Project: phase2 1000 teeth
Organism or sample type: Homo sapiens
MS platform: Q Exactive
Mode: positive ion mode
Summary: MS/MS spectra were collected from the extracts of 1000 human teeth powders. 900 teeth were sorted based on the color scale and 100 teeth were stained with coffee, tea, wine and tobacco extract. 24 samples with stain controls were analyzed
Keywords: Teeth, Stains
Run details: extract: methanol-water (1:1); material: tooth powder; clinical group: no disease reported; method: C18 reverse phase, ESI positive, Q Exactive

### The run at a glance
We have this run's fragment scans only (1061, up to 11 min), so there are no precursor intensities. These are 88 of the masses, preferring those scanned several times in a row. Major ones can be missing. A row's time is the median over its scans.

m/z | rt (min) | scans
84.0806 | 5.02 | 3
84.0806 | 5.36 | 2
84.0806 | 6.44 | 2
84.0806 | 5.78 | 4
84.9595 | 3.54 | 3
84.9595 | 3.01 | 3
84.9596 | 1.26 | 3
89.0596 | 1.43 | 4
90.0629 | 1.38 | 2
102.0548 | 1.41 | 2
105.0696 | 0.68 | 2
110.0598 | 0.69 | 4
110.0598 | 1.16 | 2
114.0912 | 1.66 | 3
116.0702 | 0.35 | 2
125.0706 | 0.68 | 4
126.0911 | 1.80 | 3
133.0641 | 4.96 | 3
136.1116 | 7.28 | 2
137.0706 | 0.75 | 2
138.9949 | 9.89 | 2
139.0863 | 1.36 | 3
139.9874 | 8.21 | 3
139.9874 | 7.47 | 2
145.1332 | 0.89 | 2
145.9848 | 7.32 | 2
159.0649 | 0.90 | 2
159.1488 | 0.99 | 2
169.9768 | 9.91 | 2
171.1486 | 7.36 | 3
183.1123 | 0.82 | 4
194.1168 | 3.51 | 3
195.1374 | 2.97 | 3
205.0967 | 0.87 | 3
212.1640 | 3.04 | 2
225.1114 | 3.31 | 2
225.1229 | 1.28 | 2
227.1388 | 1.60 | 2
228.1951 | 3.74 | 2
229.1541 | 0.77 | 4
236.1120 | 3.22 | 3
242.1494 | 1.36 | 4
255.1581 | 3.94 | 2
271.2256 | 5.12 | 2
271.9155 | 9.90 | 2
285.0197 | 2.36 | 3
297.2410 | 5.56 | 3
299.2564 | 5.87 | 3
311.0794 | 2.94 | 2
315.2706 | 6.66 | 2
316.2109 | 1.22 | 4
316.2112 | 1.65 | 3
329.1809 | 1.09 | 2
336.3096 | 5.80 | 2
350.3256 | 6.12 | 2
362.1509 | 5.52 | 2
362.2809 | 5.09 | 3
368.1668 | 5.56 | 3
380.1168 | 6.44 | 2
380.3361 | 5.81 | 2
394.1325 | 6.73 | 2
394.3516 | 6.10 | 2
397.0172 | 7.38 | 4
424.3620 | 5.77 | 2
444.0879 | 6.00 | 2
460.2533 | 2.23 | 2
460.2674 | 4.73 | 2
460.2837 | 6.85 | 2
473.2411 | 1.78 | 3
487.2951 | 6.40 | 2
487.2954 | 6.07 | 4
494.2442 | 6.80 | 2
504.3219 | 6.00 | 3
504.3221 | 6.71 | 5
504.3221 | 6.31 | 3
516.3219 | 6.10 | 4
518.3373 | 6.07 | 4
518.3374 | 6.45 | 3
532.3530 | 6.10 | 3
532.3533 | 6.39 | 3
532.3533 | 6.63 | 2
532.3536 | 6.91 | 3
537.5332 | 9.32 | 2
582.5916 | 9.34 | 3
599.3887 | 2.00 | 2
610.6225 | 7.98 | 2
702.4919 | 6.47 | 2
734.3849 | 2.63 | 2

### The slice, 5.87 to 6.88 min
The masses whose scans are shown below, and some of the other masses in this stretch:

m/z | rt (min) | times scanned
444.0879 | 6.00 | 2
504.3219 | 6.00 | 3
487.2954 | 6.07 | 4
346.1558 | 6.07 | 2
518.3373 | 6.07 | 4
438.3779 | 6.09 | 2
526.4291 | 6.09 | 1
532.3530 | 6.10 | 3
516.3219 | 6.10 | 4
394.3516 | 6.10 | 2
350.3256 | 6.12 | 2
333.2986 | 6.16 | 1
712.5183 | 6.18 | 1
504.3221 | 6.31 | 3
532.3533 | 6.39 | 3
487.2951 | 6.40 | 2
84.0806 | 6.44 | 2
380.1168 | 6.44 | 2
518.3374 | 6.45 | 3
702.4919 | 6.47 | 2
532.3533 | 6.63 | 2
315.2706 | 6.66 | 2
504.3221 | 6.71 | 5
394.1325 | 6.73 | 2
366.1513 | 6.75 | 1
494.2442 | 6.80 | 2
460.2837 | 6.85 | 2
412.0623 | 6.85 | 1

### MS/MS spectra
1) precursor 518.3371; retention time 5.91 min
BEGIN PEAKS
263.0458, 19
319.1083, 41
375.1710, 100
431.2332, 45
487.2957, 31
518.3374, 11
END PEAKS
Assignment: Precursor loses CH5N to 487.2957. Ranked ion formulas (unconfirmed): C30H49NO4P+, score 0.37.

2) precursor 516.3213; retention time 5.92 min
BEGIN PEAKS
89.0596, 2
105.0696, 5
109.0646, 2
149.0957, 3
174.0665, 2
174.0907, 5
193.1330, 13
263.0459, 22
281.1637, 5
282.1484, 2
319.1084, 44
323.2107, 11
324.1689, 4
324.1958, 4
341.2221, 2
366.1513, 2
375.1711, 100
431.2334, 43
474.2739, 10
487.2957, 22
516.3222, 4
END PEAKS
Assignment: Ion formula probably C32H42N3O3+. This scan alone may not settle the call.
Annotated peaks:
  516.3222 C32H42N3O3+ (precursor)
  487.2957 C31H39N2O3+ (CH3N lost)
  474.2739 C29H36N3O3+ (C3H6 lost)
  431.2334 C27H31N2O3+ (C5H11N lost)
  375.1711 C23H23N2O3+
  323.2107 C21H27N2O+
  319.1084 C19H15N2O3+
  281.1637 C18H21N2O+
  193.1330 C11H17N2O+
  174.0907 C11H12NO+
  105.0696 C8H9+

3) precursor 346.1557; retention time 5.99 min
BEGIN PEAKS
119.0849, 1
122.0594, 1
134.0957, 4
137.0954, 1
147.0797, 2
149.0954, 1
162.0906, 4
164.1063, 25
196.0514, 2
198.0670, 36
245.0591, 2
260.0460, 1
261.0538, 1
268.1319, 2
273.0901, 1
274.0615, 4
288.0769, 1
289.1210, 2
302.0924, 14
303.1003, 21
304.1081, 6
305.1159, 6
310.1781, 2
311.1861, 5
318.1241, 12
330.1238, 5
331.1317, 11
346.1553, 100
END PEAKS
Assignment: Likely formula C20H24ClNO2 ([M+H]+, ion C20H25ClNO2+).
Annotated peaks:
  346.1553 C20H25ClNO2+ (precursor)
  331.1317 C19H22ClNO2+•
  330.1238 C19H21ClNO2+ (CH4 lost)
  318.1241 C18H21ClNO2+ (C2H4 lost)
  311.1861 C20H25NO2+•
  310.1781 C20H24NO2+ (HCl lost)
  305.1159 C17H20ClNO2+•
  304.1081 C17H19ClNO2+ (C3H6 lost)
  303.1003 C17H18ClNO2+•
  302.0924 C17H17ClNO2+ (C3H8 lost)
  288.0769 C16H15ClNO2+ (C4H10 lost)
  274.0615 C15H13ClNO2+ (C5H12 lost)
  268.1319 C17H18NO2+ (C3H7Cl lost)
  198.0670 C10H13ClNO+
  196.0514 C10H11ClNO+
  164.1063 C10H14NO+
  162.0906 C10H12NO+
  147.0797 C10H11O+
  134.0957 C9H12N+
Candidates for C20H24ClNO2 [M+H]+, with the chance of each:
  CC1=CC(=O)C(C(C)C)=CC1=Nc1cc(C(C)C)c(O)c(Cl)c1C (in silico): 11%
  other: 89%

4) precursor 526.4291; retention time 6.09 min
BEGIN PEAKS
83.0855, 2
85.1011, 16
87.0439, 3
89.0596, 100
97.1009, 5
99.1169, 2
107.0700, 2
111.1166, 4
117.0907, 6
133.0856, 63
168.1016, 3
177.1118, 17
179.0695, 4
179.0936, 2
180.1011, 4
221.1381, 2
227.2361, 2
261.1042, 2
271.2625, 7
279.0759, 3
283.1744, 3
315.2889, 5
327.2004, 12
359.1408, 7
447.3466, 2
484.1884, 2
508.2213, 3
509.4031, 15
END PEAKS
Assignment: Likely formula C27H56O8 ([M+NH4]+, ion C27H60NO8+).
Annotated peaks:
  509.4031 C27H57O8+ (NH3 lost)
  327.2004 C14H31O8+
  271.2625 C17H35O2+
  180.1011 C10H14NO2+
  117.0907 C6H13O2+
  97.1009 C7H13+
  85.1011 C6H13+
Candidates for C27H56O8 [M+NH4]+, with the chance of each:
  CCCCCCCCCCCCCOCCOCCOCCOCCOCCOCCOCCO: 19%
  CCCCCCCCCCCC(C)OCCOCCOCCOCCOCCOCCOCCO (in silico): 10%
  other: 71%

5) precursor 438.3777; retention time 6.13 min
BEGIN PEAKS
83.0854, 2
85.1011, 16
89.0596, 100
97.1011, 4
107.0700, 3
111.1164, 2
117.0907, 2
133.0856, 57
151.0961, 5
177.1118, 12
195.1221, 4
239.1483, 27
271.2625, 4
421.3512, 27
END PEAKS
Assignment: Likely formula C23H48O6 ([M+NH4]+, ion C23H52NO6+).
Annotated peaks:
  421.3512 C23H49O6+ (NH3 lost)
  239.1483 C10H23O6+
  151.0961 C6H15O4+
  85.1011 C6H13+

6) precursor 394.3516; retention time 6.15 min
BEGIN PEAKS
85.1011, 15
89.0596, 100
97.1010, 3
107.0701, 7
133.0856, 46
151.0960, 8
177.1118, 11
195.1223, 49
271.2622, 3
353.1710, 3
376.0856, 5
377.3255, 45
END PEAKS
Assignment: Likely formula C21H44O5 ([M+NH4]+, ion C21H48NO5+). Likely class: Organooxygen compounds.
Annotated peaks:
  377.3255 C21H45O5+ (NH3 lost)
  195.1223 C8H19O5+
  151.0960 C6H15O4+
  107.0701 C4H11O3+
  85.1011 C6H13+
Candidates for C21H44O5 [M+NH4]+, with the chance of each:
  2-[2-[2-(2-tridecoxyethoxy)ethoxy]ethoxy]ethanol, CCCCCCCCCCCCCOCCOCCOCCOCCO: 39%
  2-[2-[2-[2-(11-methyldodecoxy)ethoxy]ethoxy]ethoxy]ethanol, CC(C)CCCCCCCCCCOCCOCCOCCOCCO: 11%
  CCCCCCCCCC(C)CCOCCOCCOCCOCCO (in silico): 3%
  other: 47%

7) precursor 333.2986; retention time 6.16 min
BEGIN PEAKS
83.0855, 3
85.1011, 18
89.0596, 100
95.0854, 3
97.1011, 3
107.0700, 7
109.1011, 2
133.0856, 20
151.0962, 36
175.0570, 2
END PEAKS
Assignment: The ion is C19H41O4+.
Annotated peaks:
  151.0962 C6H15O4+
  107.0700 C4H11O3+
  85.1011 C6H13+

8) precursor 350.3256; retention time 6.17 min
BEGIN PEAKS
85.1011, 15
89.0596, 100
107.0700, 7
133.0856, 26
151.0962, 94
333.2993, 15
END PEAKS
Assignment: Likely formula C19H40O4 ([M+NH4]+, ion C19H44NO4+).
Annotated peaks:
  333.2993 C19H41O4+ (NH3 lost)
  151.0962 C6H15O4+
  107.0700 C4H11O3+
  85.1011 C6H13+
Candidates for C19H40O4 [M+NH4]+, with the chance of each:
  2-[2-(2-tridecoxyethoxy)ethoxy]ethanol, CCCCCCCCCCCCCOCCOCCOCCO: 50%
  2-[2-(2-tridecan-2-yloxyethoxy)ethoxy]ethanol, CCCCCCCCCCCC(C)OCCOCCOCCO: 9%
  other: 41%

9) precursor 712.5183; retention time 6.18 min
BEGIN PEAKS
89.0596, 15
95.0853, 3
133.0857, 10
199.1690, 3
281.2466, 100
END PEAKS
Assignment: Likely formula C36H70O12 ([M+NH4]+, ion C36H74NO12+).
Annotated peaks:
  281.2466 C18H33O2+
  133.0857 C6H13O3+
  89.0596 C4H9O2+
Candidates for C36H70O12 [M+NH4]+, with the chance of each:
  CCCCCCC(O)CC=CCCCCCCCC(=O)OCCOCCOCCOCCOCCOCCOCCOCCOCCO (in silico): 7%
  CCCCCCC=CCCCCCCCC(=O)OCCOCCOCCOCCOCCOCCOCCOCCOCCOCCO (in silico): 3%
  other: 90%

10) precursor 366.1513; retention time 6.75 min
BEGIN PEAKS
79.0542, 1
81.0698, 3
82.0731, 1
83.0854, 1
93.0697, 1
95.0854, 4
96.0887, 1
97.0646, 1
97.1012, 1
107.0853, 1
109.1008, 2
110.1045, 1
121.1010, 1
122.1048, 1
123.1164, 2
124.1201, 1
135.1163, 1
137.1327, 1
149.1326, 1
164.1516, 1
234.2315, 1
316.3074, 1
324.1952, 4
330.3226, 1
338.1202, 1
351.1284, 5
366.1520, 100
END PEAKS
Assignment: Precursor loses C2H4 to 338.1202. Small ions: 149.1326 C11H17+, 137.1327 C10H17+, 135.1163 C10H15+, 123.1164 C9H15+, 121.1010 C9H13+, 109.1008 C8H13+, 107.0853 C8H11+, 97.1012 C7H13+, 97.0646 C6H9O+, 95.0854 C7H11+, 93.0697 C7H9+, 83.0854 C6H11+, 81.0698 C6H9+, 79.0542 C6H7+.

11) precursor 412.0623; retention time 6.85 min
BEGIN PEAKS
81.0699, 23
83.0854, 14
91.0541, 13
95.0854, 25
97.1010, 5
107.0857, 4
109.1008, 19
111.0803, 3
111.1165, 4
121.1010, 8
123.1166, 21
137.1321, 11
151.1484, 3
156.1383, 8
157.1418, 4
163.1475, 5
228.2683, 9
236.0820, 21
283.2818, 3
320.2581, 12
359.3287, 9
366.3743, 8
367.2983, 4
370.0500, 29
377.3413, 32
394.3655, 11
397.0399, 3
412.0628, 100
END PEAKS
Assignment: Small ions: 163.1475 C12H19+, 156.1383 C9H18NO+, 151.1484 C11H19+, 137.1321 C10H17+, 123.1166 C9H15+, 121.1010 C9H13+, 111.1165 C8H15+, 111.0803 C7H11O+, 109.1008 C8H13+, 107.0857 C8H11+, 97.1010 C7H13+, 95.0854 C7H11+, 91.0541 C7H7+, 83.0854 C6H11+, 81.0699 C6H9+.

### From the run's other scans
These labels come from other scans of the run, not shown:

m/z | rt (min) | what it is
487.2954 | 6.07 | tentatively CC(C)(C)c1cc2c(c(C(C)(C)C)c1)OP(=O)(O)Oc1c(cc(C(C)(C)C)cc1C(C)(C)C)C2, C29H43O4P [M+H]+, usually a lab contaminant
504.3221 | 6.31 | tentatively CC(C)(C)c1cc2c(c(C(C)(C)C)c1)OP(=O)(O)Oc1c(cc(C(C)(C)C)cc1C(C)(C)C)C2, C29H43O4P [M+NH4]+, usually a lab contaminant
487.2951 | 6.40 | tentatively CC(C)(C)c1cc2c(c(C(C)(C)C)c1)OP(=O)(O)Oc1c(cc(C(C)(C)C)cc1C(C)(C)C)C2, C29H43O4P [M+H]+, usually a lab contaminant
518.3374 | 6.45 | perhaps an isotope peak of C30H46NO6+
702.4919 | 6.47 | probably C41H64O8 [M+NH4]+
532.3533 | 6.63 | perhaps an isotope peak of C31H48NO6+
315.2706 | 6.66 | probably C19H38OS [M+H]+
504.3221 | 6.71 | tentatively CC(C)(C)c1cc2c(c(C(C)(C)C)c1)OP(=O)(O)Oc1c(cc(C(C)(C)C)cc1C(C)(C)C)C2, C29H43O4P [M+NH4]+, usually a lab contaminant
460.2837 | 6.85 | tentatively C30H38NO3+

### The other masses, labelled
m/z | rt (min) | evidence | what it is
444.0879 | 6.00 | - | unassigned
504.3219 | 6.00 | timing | probably [M+NH4]+ of the molecule that gives 487.2954 (C29H43O4P), usually a lab contaminant
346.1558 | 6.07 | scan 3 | probably C20H24ClNO2 [M+H]+
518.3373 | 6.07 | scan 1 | unassigned
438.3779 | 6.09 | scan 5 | probably C23H48O6 [M+NH4]+, in a PEG-type series, so probably a contaminant
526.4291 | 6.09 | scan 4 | probably C27H56O8 [M+NH4]+, in a PEG-type series, so probably a contaminant
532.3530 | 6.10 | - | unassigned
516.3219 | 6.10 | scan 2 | tentatively C32H42N3O3+
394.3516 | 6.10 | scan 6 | probably C21H44O5 [M+NH4]+, in a PEG-type series, so probably a contaminant
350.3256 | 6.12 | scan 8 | probably C19H40O4 [M+NH4]+, in a PEG-type series, so probably a contaminant
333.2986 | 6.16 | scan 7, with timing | probably [M+H]+ of the molecule that gives 350.3256 (C19H40O4), in a PEG-type series, so probably a contaminant
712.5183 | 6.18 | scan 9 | probably C36H70O12 [M+NH4]+
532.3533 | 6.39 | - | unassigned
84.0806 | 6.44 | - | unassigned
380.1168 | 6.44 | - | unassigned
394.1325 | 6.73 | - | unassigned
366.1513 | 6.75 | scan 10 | unassigned
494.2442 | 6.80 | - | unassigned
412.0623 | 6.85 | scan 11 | unassigned

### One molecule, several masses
- At 6.07 min, 2 masses probably come from one molecule, tentatively CC(C)(C)c1cc2c(c(C(C)(C)C)c1)OP(=O)(O)Oc1c(cc(C(C)(C)C)cc1C(C)(C)C)C2 (C29H43O4P), usually a lab contaminant: 487.2954 [M+H]+ and 504.3219 [M+NH4]+.
- At 6.12 min, 2 masses probably come from one molecule, C19H40O4, in a PEG-type series, so probably a contaminant: 350.3256 [M+NH4]+ and 333.2986 [M+H]+.